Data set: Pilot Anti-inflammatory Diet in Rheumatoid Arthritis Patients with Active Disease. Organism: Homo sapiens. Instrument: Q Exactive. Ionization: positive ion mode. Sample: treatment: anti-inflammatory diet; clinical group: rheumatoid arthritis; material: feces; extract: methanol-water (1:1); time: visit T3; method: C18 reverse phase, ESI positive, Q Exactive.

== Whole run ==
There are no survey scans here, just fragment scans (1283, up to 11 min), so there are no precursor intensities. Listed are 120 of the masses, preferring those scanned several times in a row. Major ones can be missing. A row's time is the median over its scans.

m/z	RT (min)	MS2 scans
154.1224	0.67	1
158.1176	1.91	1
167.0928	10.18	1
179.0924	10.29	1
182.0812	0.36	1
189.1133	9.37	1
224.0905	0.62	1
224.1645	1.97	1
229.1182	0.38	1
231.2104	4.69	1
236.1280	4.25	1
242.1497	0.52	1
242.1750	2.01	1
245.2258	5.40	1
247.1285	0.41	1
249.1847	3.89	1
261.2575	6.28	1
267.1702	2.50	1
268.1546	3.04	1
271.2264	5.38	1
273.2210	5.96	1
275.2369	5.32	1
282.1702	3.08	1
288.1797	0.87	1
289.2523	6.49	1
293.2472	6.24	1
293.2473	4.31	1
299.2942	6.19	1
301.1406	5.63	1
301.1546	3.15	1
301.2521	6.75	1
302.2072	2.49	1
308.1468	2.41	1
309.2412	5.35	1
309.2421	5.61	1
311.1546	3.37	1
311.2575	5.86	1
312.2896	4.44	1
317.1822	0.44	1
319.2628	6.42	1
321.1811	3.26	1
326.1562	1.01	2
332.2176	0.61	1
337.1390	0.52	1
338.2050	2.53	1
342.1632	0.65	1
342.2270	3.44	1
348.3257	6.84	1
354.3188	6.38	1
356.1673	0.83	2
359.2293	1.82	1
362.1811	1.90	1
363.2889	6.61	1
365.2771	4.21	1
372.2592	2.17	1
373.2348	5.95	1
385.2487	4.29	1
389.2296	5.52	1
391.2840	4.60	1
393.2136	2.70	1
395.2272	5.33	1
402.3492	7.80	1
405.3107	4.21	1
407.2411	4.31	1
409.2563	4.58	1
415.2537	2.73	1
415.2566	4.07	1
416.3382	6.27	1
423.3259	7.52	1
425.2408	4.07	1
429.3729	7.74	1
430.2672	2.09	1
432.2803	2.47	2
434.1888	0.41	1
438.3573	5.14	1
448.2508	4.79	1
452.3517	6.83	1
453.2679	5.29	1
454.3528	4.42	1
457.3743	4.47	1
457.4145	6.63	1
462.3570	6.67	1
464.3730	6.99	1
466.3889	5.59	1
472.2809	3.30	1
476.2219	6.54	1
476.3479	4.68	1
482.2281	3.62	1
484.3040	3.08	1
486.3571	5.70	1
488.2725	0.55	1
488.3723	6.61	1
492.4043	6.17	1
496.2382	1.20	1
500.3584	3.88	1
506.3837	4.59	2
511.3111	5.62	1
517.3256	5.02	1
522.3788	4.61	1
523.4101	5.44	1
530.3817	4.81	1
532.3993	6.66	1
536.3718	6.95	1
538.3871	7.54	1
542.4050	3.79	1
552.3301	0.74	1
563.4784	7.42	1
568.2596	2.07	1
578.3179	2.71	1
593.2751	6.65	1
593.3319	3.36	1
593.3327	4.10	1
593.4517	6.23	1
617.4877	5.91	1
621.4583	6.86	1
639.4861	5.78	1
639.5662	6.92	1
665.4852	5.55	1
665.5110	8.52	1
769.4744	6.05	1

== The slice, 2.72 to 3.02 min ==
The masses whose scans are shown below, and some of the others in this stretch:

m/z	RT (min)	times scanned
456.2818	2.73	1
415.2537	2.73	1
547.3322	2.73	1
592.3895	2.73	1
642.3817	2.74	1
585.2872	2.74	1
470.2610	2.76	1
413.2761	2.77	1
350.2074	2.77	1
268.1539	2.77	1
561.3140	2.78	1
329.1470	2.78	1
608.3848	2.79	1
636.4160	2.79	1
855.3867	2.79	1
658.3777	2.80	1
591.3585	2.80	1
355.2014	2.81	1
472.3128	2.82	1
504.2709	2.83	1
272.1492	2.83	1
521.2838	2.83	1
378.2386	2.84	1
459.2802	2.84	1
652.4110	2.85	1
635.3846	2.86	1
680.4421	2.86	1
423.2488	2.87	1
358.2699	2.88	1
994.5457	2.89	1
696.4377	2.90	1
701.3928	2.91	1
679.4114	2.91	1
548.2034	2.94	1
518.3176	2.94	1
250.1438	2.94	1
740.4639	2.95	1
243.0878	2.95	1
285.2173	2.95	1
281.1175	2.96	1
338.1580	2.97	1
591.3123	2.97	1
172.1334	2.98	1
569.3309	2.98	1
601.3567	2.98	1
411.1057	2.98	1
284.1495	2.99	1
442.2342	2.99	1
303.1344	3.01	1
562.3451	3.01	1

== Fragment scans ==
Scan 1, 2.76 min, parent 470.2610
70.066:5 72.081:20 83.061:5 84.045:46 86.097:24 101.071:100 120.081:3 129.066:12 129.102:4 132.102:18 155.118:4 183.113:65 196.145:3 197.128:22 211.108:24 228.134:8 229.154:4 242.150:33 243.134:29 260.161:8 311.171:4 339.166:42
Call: Likely formula C21H35N5O7 ([M+H]+, ion C21H36N5O7+). Class: Polypeptides.
Peak formulas, by exact mass: 70.066 C4H8N+; 72.081 C4H10N+; 83.061 C4H7N2+; 84.045 C4H6NO+; 86.097 C5H12N+; 101.071 C4H9N2O+; 129.066 C5H9N2O2+; 132.102 C6H14NO2+; 183.113 C9H15N2O2+; 197.128 C10H17N2O2+; 211.108 C10H15N2O3+; 228.134 C10H18N3O3+; 242.150 C11H20N3O3+; 243.134 C11H19N2O4+; 260.161 C11H22N3O4+; 339.166 C15H23N4O5+ (C6H13NO2 lost)

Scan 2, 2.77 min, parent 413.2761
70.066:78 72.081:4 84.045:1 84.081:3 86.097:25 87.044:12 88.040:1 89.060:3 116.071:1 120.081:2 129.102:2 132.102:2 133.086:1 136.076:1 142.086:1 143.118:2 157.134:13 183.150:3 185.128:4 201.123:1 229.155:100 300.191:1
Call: Likely formula C20H36N4O5 ([M+H]+, ion C20H37N4O5+).
Peak formulas, by exact mass: 70.066 C4H8N+; 72.081 C4H10N+; 86.097 C5H12N+; 87.044 C4H7O2+; 157.134 C8H17N2O+; 185.128 C9H17N2O2+; 229.155 C11H21N2O3+ (C9H16N2O2 lost)

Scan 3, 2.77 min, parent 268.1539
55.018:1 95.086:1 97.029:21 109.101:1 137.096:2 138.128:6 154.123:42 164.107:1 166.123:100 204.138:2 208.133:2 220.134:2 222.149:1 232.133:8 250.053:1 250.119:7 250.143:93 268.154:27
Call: Likely formula C14H21NO4 ([M+H]+, ion C14H22NO4+).
Peak formulas, by exact mass: 97.029 C5H5O2+ (C9H17NO2 lost); 138.128 C9H16N+ (C5H6O4 lost); 154.123 C9H16NO+ (C5H6O3 lost); 166.123 C10H16NO+ (C4H6O3 lost); 232.133 C14H18NO2+ (2 H2O lost); 250.143 C14H20NO3+ (H2O lost); 268.154 precursor

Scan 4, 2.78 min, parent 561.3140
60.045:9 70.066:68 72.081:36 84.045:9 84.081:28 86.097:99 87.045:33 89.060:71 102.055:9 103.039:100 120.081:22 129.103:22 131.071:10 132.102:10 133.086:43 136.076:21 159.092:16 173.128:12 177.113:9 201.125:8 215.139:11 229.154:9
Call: Formula candidates: C28H46N2NaO8+, score 0.20. By mass alone: 173.128 C8H17N2O2+, 159.092 C10H11N2+, 136.076 C8H10NO+, 133.086 C6H13O3+, 132.102 C6H14NO2+, 131.071 C6H11O3+, 129.103 C6H13N2O+, 120.081 C8H10N+, 103.039 C4H7O3+, 102.055 C4H8NO2+, 89.060 C4H9O2+, 87.045 C4H7O2+, 86.097 C5H12N+, 84.081 C5H10N+, 84.045 C4H6NO+, 72.081 C4H10N+, 70.066 C4H8N+.

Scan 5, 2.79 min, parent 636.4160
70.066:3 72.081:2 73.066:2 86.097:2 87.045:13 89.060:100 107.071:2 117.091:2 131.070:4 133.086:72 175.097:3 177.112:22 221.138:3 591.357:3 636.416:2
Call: Likely formula C28H58O14 ([M+NH4]+, ion C28H62NO14+).
Peak formulas, by exact mass: 87.045 C4H7O2+; 89.060 C4H9O2+; 131.070 C6H11O3+; 133.086 C6H13O3+; 177.112 C8H17O4+; 636.416 precursor
Structure candidates for C28H58O14 [M+NH4]+, most likely first: CCOCCOCCOCCOCCOCCOCCOCCOCCOCCOCCOCCOCCOCCO: 19%; OCCOCCOCCOCCOCCOCCOCCCCOCCOCCOCCOCCOCCOCCO (in silico): 13%; not listed: 68%

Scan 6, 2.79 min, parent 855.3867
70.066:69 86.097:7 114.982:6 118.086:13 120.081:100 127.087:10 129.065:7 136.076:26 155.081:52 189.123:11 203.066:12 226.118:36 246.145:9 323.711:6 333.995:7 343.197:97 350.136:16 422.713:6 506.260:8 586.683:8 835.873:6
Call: By mass alone: 136.076 C8H10NO+, 127.087 C6H11N2O+, 120.081 C8H10N+, 118.086 C5H12NO2+, 86.097 C5H12N+, 70.066 C4H8N+.

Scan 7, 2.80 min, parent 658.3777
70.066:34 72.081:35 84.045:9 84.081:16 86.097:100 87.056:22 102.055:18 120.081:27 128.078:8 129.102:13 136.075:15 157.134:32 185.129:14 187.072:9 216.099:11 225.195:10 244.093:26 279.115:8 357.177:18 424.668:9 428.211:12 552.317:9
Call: By mass alone: 157.134 C8H17N2O+, 136.075 C8H10NO+, 129.102 C6H13N2O+, 120.081 C8H10N+, 102.055 C4H8NO2+, 87.056 C3H7N2O+, 86.097 C5H12N+, 84.081 C5H10N+, 84.045 C4H6NO+, 72.081 C4H10N+, 70.066 C4H8N+.

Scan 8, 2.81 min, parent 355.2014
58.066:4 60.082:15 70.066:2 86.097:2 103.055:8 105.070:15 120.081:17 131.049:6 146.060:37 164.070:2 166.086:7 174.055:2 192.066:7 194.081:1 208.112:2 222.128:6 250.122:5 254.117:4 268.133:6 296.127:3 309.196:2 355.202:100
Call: Ion formula C21H27N2O3+; adduct and structure open.
Peak formulas, by exact mass: 58.066 C3H8N+; 60.082 C3H10N+; 70.066 C4H8N+; 86.097 C5H12N+; 103.055 C8H7+; 105.070 C8H9+; 120.081 C8H10N+; 131.049 C9H7O+; 146.060 C9H8NO+; 164.070 C9H10NO2+ (C12H17NO lost); 166.086 C9H12NO2+ (C12H15NO lost); 174.055 C10H8NO2+ (C11H19NO lost); 192.066 C10H10NO3+ (C11H17N lost); 194.081 C10H12NO3+ (C11H15N lost); 208.112 C15H14N+ (C6H13NO3 lost); 222.128 C16H16N+ (C5H11NO3 lost); 254.117 C16H16NO2+ (C5H11NO lost); 268.133 C17H18NO2+ (C4H9NO lost); 309.196 C20H25N2O+ (CH2O2 lost); 355.202 precursor

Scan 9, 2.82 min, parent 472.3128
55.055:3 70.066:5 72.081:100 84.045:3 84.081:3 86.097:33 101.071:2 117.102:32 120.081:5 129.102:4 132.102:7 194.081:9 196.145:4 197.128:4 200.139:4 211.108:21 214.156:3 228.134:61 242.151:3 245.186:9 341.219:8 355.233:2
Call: Likely formula C22H41N5O6 ([M+H]+, ion C22H42N5O6+).
Peak formulas, by exact mass: 70.066 C4H8N+; 72.081 C4H10N+; 86.097 C5H12N+; 117.102 C5H13N2O+; 120.081 C8H10N+; 129.102 C6H13N2O+; 132.102 C6H14NO2+; 194.081 C10H12NO3+; 211.108 C10H15N2O3+; 228.134 C10H18N3O3+; 245.186 C12H25N2O3+; 341.219 C16H29N4O4+ (C6H13NO2 lost)

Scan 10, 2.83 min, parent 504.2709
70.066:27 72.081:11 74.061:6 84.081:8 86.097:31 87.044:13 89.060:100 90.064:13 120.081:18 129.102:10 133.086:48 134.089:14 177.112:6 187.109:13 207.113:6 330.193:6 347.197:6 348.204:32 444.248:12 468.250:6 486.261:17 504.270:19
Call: Formula candidates: C26H38N3O7+, score 0.19. Precursor loses H2O to 486.261. By mass alone: 133.086 C6H13O3+, 129.102 C6H13N2O+, 120.081 C8H10N+, 89.060 C4H9O2+, 87.044 C4H7O2+, 86.097 C5H12N+, 84.081 C5H10N+, 74.061 C3H8NO+, 72.081 C4H10N+.

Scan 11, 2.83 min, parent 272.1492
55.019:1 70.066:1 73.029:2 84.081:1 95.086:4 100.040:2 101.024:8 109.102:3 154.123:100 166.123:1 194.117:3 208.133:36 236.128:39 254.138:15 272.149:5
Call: Likely formula C13H21NO5 ([M+H]+, ion C13H22NO5+).
Peak formulas, by exact mass: 101.024 C4H5O3+ (C9H17NO2 lost); 154.123 C9H16NO+ (C4H6O4 lost); 208.133 C12H18NO2+ (CH2O2 + H2O lost); 236.128 C13H18NO3+ (2 H2O lost); 254.138 C13H20NO4+ (H2O lost); 272.149 precursor
Structure candidates for C13H21NO5 [M+H]+, most likely first: O=C(O)CCC(=O)NCC1(CC(=O)O)CCCCC1 (in silico): 20%; not listed: 80%

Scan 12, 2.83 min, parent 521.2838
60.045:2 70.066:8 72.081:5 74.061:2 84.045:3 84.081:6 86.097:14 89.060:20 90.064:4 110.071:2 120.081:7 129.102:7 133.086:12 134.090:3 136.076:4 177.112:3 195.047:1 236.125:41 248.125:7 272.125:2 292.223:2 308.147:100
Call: By mass alone: 133.086 C6H13O3+, 129.102 C6H13N2O+, 120.081 C8H10N+, 89.060 C4H9O2+, 86.097 C5H12N+, 84.081 C5H10N+, 72.081 C4H10N+.

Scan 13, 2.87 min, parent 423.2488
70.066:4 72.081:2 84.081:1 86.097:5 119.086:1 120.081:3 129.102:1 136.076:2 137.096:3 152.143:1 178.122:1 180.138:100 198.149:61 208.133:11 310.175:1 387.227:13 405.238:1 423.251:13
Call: Formula C22H34N2O6 ([M+H]+), rings plus double bonds: 7. No structure assigned.
Peak formulas, by exact mass: 86.097 C5H12N+; 180.138 C11H18NO+; 198.149 C11H20NO2+; 208.133 C12H18NO2+; 387.227 C22H31N2O4+ (2 H2O lost); 423.251 precursor

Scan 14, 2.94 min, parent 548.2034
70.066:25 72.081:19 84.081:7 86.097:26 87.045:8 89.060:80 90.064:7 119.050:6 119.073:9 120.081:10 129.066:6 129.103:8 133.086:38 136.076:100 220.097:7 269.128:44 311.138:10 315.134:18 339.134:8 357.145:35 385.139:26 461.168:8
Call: Likely formula C29H29N3O8 ([M+H]+, ion C29H30N3O8+).
Peak formulas, by exact mass: 70.066 C4H8N+; 72.081 C4H10N+; 84.081 C5H10N+; 86.097 C5H12N+; 87.045 C4H7O2+; 119.050 C8H7O+; 120.081 C8H10N+; 129.066 C5H9N2O2+; 129.103 C6H13N2O+; 136.076 C8H10NO+; 220.097 C12H14NO3+; 269.128 C16H17N2O2+; 311.138 C18H19N2O3+; 315.134 C17H19N2O4+; 339.134 C19H19N2O4+; 357.145 C19H21N2O5+ (C10H9NO3 lost); 385.139 C20H21N2O6+ (C9H9NO2 lost)
Structure candidates for C29H29N3O8 [M+H]+, most likely first: CC(=O)NC1Cc2cccc(c2)Oc2cc(ccc2O)CC(C(=O)O)NC(=O)C(Cc2ccc(O)cc2)NC1=O: 26%; CC(=O)NC1Cc2ccc(cc2)Oc2cc(ccc2O)CC(C(=O)O)N=C(O)C(Cc2ccc(O)cc2)N=C1O: 19%; CC(=O)NC1Cc2ccc(O)c(c2)Oc2ccc(cc2)CC(C(=O)O)NC(=O)C(Cc2ccc(O)cc2)NC1=O (in silico): 3%; not listed: 52%

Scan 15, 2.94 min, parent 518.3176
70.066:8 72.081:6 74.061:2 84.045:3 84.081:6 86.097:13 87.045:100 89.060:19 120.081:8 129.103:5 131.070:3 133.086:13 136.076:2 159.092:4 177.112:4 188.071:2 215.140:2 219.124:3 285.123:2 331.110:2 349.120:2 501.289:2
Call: Likely formula C22H44O12 ([M+NH4]+, ion C22H48NO12+).
Peak formulas, by exact mass: 87.045 C4H7O2+; 89.060 C4H9O2+; 133.086 C6H13O3+
Structure candidates for C22H44O12 [M+NH4]+, most likely first: CC(=O)OCCOCCOCCOCCOCCOCCOCCOCCOCCOCCO (in silico): 21%; COC(=O)CCOCCOCCOCCOCCOCCOCCOCCOCCOCCO: 3%; not listed: 76%

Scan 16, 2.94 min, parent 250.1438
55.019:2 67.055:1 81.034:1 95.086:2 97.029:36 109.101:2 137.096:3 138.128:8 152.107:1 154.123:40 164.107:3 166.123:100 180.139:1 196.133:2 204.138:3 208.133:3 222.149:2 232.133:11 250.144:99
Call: Ion formula C14H20NO3+; adduct and structure open. May be an in-source fragment.
Peak formulas, by exact mass: 97.029 C5H5O2+ (C9H15NO lost); 138.128 C9H16N+ (C5H4O3 lost); 154.123 C9H16NO+ (C5H4O2 lost); 166.123 C10H16NO+ (C4H4O2 lost); 232.133 C14H18NO2+ (H2O lost); 250.144 precursor

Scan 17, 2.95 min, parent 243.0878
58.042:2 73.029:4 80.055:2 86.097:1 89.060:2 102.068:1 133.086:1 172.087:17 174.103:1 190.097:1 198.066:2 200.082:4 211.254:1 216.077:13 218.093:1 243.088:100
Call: [M+H]+ of C12H10N4O2. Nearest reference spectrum lumichrome, Cc1cc2nc3nc(O)nc(O)c3nc2cc1C; the fit is partial, so an isomer is as likely.
Peak formulas, by exact mass: 172.087 C10H10N3+ (C2HNO2 lost); 198.066 C11H8N3O+ (CH3NO lost); 200.082 C11H10N3O+ (HNCO lost); 216.077 C11H10N3O2+ (HCN lost); 243.088 precursor

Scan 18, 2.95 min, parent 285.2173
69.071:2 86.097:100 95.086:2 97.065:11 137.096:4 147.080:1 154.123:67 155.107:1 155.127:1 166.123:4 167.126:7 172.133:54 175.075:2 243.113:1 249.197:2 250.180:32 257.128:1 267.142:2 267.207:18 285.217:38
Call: Likely formula C15H28N2O3 ([M+H]+, ion C15H29N2O3+).
Peak formulas, by exact mass: 86.097 C5H12N+ (C10H17NO3 lost); 97.065 C6H9O+ (C9H20N2O2 lost); 137.096 C9H13O+ (C6H16N2O2 lost); 154.123 C9H16NO+ (C6H13NO2 lost); 172.133 C9H18NO2+ (C6H11NO lost); 250.180 C15H24NO2+ (H2O + NH3 lost); 267.207 C15H27N2O2+ (H2O lost); 285.217 precursor
Structure candidates for C15H28N2O3 [M+H]+, most likely first: CC(C)CC(N)C(=O)NCC1(CC(=O)O)CCCCC1: 32%; not listed: 68%

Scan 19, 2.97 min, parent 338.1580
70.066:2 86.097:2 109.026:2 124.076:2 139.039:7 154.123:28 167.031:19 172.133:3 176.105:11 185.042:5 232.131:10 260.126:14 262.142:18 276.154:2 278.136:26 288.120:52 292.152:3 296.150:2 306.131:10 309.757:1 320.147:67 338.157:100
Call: Formula candidates: C15H25NNaO6+, score 0.43. Precursor loses C6H10O5 to 176.105. By mass alone: 154.123 C9H16NO+, 139.039 C7H7O3+.

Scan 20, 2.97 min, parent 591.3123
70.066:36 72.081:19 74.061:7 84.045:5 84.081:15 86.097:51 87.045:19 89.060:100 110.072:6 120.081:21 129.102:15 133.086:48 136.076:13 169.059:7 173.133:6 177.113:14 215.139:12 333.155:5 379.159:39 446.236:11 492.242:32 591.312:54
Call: Likely formula C26H44N6O8 ([M+Na]+, ion C26H44N6NaO8+). Another ion of the same compound would help confirm this.
Peak formulas, by exact mass: 70.066 C4H8N+; 72.081 C4H10N+; 74.061 C3H8NO+; 84.045 C4H6NO+; 84.081 C5H10N+; 86.097 C5H12N+; 87.045 C4H7O2+; 89.060 C4H9O2+; 110.072 C5H8N3+; 120.081 C8H10N+; 129.102 C6H13N2O+; 133.086 C6H13O3+; 136.076 C8H10NO+; 169.059 C5H10N2NaO3+; 173.133 C13H17+; 177.113 C8H17O4+; 215.139 C10H19N2O3+; 492.242 C21H35N5NaO7+ (C5H9NO lost); 591.312 precursor

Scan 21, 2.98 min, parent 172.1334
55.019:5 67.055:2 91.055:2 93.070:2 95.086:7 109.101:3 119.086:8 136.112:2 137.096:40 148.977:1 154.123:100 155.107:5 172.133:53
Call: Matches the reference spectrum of gabapentin. Formula C9H17NO2, ion [M+H]+, structure NCC1(CC(=O)O)CCCCC1.
Peak formulas, by exact mass: 55.019 C3H3O+ (C6H15NO lost); 67.055 C5H7+ (C4H11NO2 lost); 91.055 C7H7+; 93.070 C7H9+; 95.086 C7H11+ (C2H7NO2 lost); 109.101 C8H13+ (CH5NO2 lost); 119.086 C9H11+ (2 H2O + NH3 lost); 136.112 C9H14N+ (2 H2O lost); 137.096 C9H13O+ (H2O + NH3 lost); 154.123 C9H16NO+ (H2O lost); 155.107 C9H15O2+ (NH3 lost); 172.133 precursor

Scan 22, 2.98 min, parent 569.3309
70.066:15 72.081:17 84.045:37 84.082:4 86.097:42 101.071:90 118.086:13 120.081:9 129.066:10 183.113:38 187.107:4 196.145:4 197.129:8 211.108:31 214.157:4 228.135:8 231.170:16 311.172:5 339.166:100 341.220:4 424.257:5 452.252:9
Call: Comes out with scan 20, and the two masses fit one molecule, C26H44N6O8, as [M+Na]+ there and [M+H]+ here. So this ion is probably C26H45N6O8+.
Peak formulas, by exact mass: 70.066 C4H8N+; 72.081 C4H10N+; 84.045 C4H6NO+; 84.082 C5H10N+; 86.097 C5H12N+; 101.071 C4H9N2O+; 118.086 C5H12NO2+; 120.081 C8H10N+; 129.066 C5H9N2O2+; 183.113 C9H15N2O2+; 197.129 C10H17N2O2+; 211.108 C10H15N2O3+; 228.135 C10H18N3O3+; 231.170 C11H23N2O3+; 311.172 C14H23N4O4+; 339.166 C15H23N4O5+; 424.257 C20H34N5O5+ (C6H11NO3 lost)
Structure candidates for C26H44N6O8 [M+H]+, most likely first: CCC(C)C(NC(=O)C(CCC(N)=O)NC(=O)C(NC(=O)C1CCC(=O)N1)C(C)C)C(=O)NC(C(=O)O)C(C)C (in silico): 6%; CC(C)CC(NC(=O)C(CCC(N)=O)NC(=O)C(NC(=O)C1CCC(=O)N1)C(C)C)C(=O)NC(C(=O)O)C(C)C (in silico): 5%; not listed: 89%

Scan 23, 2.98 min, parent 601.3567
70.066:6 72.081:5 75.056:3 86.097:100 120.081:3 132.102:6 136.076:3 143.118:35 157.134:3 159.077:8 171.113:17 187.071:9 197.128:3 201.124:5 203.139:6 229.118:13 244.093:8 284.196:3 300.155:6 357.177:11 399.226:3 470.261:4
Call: Likely formula C27H48N6O9 ([M+H]+, ion C27H49N6O9+).
Peak formulas, by exact mass: 70.066 C4H8N+; 72.081 C4H10N+; 86.097 C5H12N+; 132.102 C6H14NO2+; 143.118 C7H15N2O+; 159.077 C6H11N2O3+; 171.113 C8H15N2O2+; 187.071 C7H11N2O4+; 201.124 C9H17N2O3+; 203.139 C9H19N2O3+; 229.118 C10H17N2O4+; 244.093 C9H14N3O5+; 300.155 C13H22N3O5+; 357.177 C15H25N4O6+; 470.261 C21H36N5O7+ (C6H13NO2 lost)

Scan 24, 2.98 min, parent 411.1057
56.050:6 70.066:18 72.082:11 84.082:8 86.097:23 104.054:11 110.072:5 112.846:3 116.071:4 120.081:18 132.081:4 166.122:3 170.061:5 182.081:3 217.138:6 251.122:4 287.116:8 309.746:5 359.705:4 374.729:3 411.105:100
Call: By mass alone: 132.081 C9H10N+, 120.081 C8H10N+, 116.071 C5H10NO2+, 86.097 C5H12N+, 70.066 C4H8N+.

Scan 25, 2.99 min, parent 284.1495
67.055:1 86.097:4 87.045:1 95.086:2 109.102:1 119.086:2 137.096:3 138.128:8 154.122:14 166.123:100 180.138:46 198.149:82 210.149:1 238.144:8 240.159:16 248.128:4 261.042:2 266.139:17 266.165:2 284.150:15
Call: Ion formula probably C14H22NO5+.
Peak formulas, by exact mass: 86.097 C5H12N+ (C9H10O5 lost); 138.128 C9H16N+ (C5H6O5 lost); 154.122 C9H16NO+ (C5H6O4 lost); 166.123 C10H16NO+ (C4H6O4 lost); 180.138 C11H18NO+ (C3H4O4 lost); 198.149 C11H20NO2+ (C3H2O3 lost); 238.144 C13H20NO3+ (CH2O2 lost); 240.159 C13H22NO3+ (CO2 lost); 248.128 C14H18NO3+ (2 H2O lost); 266.139 C14H20NO4+ (H2O lost); 284.150 precursor

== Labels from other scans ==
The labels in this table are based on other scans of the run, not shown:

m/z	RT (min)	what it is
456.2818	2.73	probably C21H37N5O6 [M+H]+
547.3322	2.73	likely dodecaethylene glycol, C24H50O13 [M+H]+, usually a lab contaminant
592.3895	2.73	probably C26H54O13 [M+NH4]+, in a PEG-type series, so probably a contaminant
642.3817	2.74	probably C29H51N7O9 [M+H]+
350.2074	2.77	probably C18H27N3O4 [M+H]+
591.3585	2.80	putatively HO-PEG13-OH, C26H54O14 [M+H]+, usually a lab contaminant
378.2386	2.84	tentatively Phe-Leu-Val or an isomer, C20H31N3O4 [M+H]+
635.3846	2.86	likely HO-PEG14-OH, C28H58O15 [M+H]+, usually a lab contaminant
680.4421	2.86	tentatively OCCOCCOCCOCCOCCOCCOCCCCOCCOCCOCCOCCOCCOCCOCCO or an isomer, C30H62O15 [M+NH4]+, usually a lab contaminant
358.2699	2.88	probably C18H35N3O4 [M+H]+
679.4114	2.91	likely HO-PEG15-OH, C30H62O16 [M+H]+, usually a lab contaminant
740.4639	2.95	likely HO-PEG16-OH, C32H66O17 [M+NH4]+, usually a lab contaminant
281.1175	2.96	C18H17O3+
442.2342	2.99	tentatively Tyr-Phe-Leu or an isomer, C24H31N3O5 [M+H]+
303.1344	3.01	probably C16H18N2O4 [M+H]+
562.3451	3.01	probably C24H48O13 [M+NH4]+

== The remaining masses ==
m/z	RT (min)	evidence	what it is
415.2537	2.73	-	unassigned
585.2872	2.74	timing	probably [M+K]+ of the molecule that gives 547.3322 (likely dodecaethylene glycol), usually a lab contaminant
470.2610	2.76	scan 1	probably C21H35N5O7 [M+H]+
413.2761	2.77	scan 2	probably C20H36N4O5 [M+H]+
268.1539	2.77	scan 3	probably C14H21NO4 [M+H]+
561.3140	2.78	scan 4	unassigned
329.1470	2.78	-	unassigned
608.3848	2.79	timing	probably [M+NH4]+ of the molecule that gives 591.3585 (putatively HO-PEG13-OH), usually a lab contaminant
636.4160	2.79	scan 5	probably C28H58O14 [M+NH4]+, in a PEG-type series, so probably a contaminant
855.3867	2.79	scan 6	unassigned
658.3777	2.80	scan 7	unassigned
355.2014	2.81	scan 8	C21H27N2O3+
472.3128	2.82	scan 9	probably C22H41N5O6 [M+H]+
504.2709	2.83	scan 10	unassigned
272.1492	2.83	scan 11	probably C13H21NO5 [M+H]+
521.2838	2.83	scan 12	unassigned
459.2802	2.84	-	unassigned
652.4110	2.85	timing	probably [M+NH4]+ of the molecule that gives 635.3846 (likely HO-PEG14-OH), usually a lab contaminant
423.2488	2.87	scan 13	probably C22H34N2O6 [M+H]+
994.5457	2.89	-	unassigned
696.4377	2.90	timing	probably [M+NH4]+ of the molecule that gives 679.4114 (likely HO-PEG15-OH), usually a lab contaminant
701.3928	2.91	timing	probably [M+Na]+ of the molecule that gives 679.4114 (likely HO-PEG15-OH), usually a lab contaminant
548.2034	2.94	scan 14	probably C29H29N3O8 [M+H]+
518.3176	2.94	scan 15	probably C22H44O12 [M+NH4]+
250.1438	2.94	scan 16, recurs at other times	C14H20NO3+ (perhaps background, or a peak's tail)
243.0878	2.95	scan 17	tentatively lumichrome or an isomer, C12H10N4O2 [M+H]+
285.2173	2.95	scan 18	probably C15H28N2O3 [M+H]+
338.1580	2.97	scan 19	unassigned
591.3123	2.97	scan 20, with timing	probably [M+Na]+ of the molecule that gives 569.3309 (C26H44N6O8)
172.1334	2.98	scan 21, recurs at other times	putatively gabapentin, C9H17NO2 [M+H]+ (perhaps background, or a peak's tail)
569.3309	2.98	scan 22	probably C26H44N6O8 [M+H]+
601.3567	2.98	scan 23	probably C27H48N6O9 [M+H]+
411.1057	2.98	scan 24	unassigned
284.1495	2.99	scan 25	tentatively C14H22NO5+

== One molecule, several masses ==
- At 2.73 min, 2 masses probably come from one molecule, likely dodecaethylene glycol (C24H50O13), usually a lab contaminant: 547.3322 [M+H]+ and 585.2872 [M+K]+.
- At 2.80 min, 2 masses probably come from one molecule, putatively HO-PEG13-OH (C26H54O14), usually a lab contaminant: 591.3585 [M+H]+ and 608.3848 [M+NH4]+.
- At 2.86 min, 2 masses probably come from one molecule, likely HO-PEG14-OH (C28H58O15), usually a lab contaminant: 635.3846 [M+H]+ and 652.4110 [M+NH4]+.
- At 2.91 min, 3 masses probably come from one molecule, likely HO-PEG15-OH (C30H62O16), usually a lab contaminant: 679.4114 [M+H]+, 701.3928 [M+Na]+ and 696.4377 [M+NH4]+.
- At 2.98 min, 2 masses probably come from one molecule, C26H44N6O8: 569.3309 [M+H]+ and 591.3123 [M+Na]+.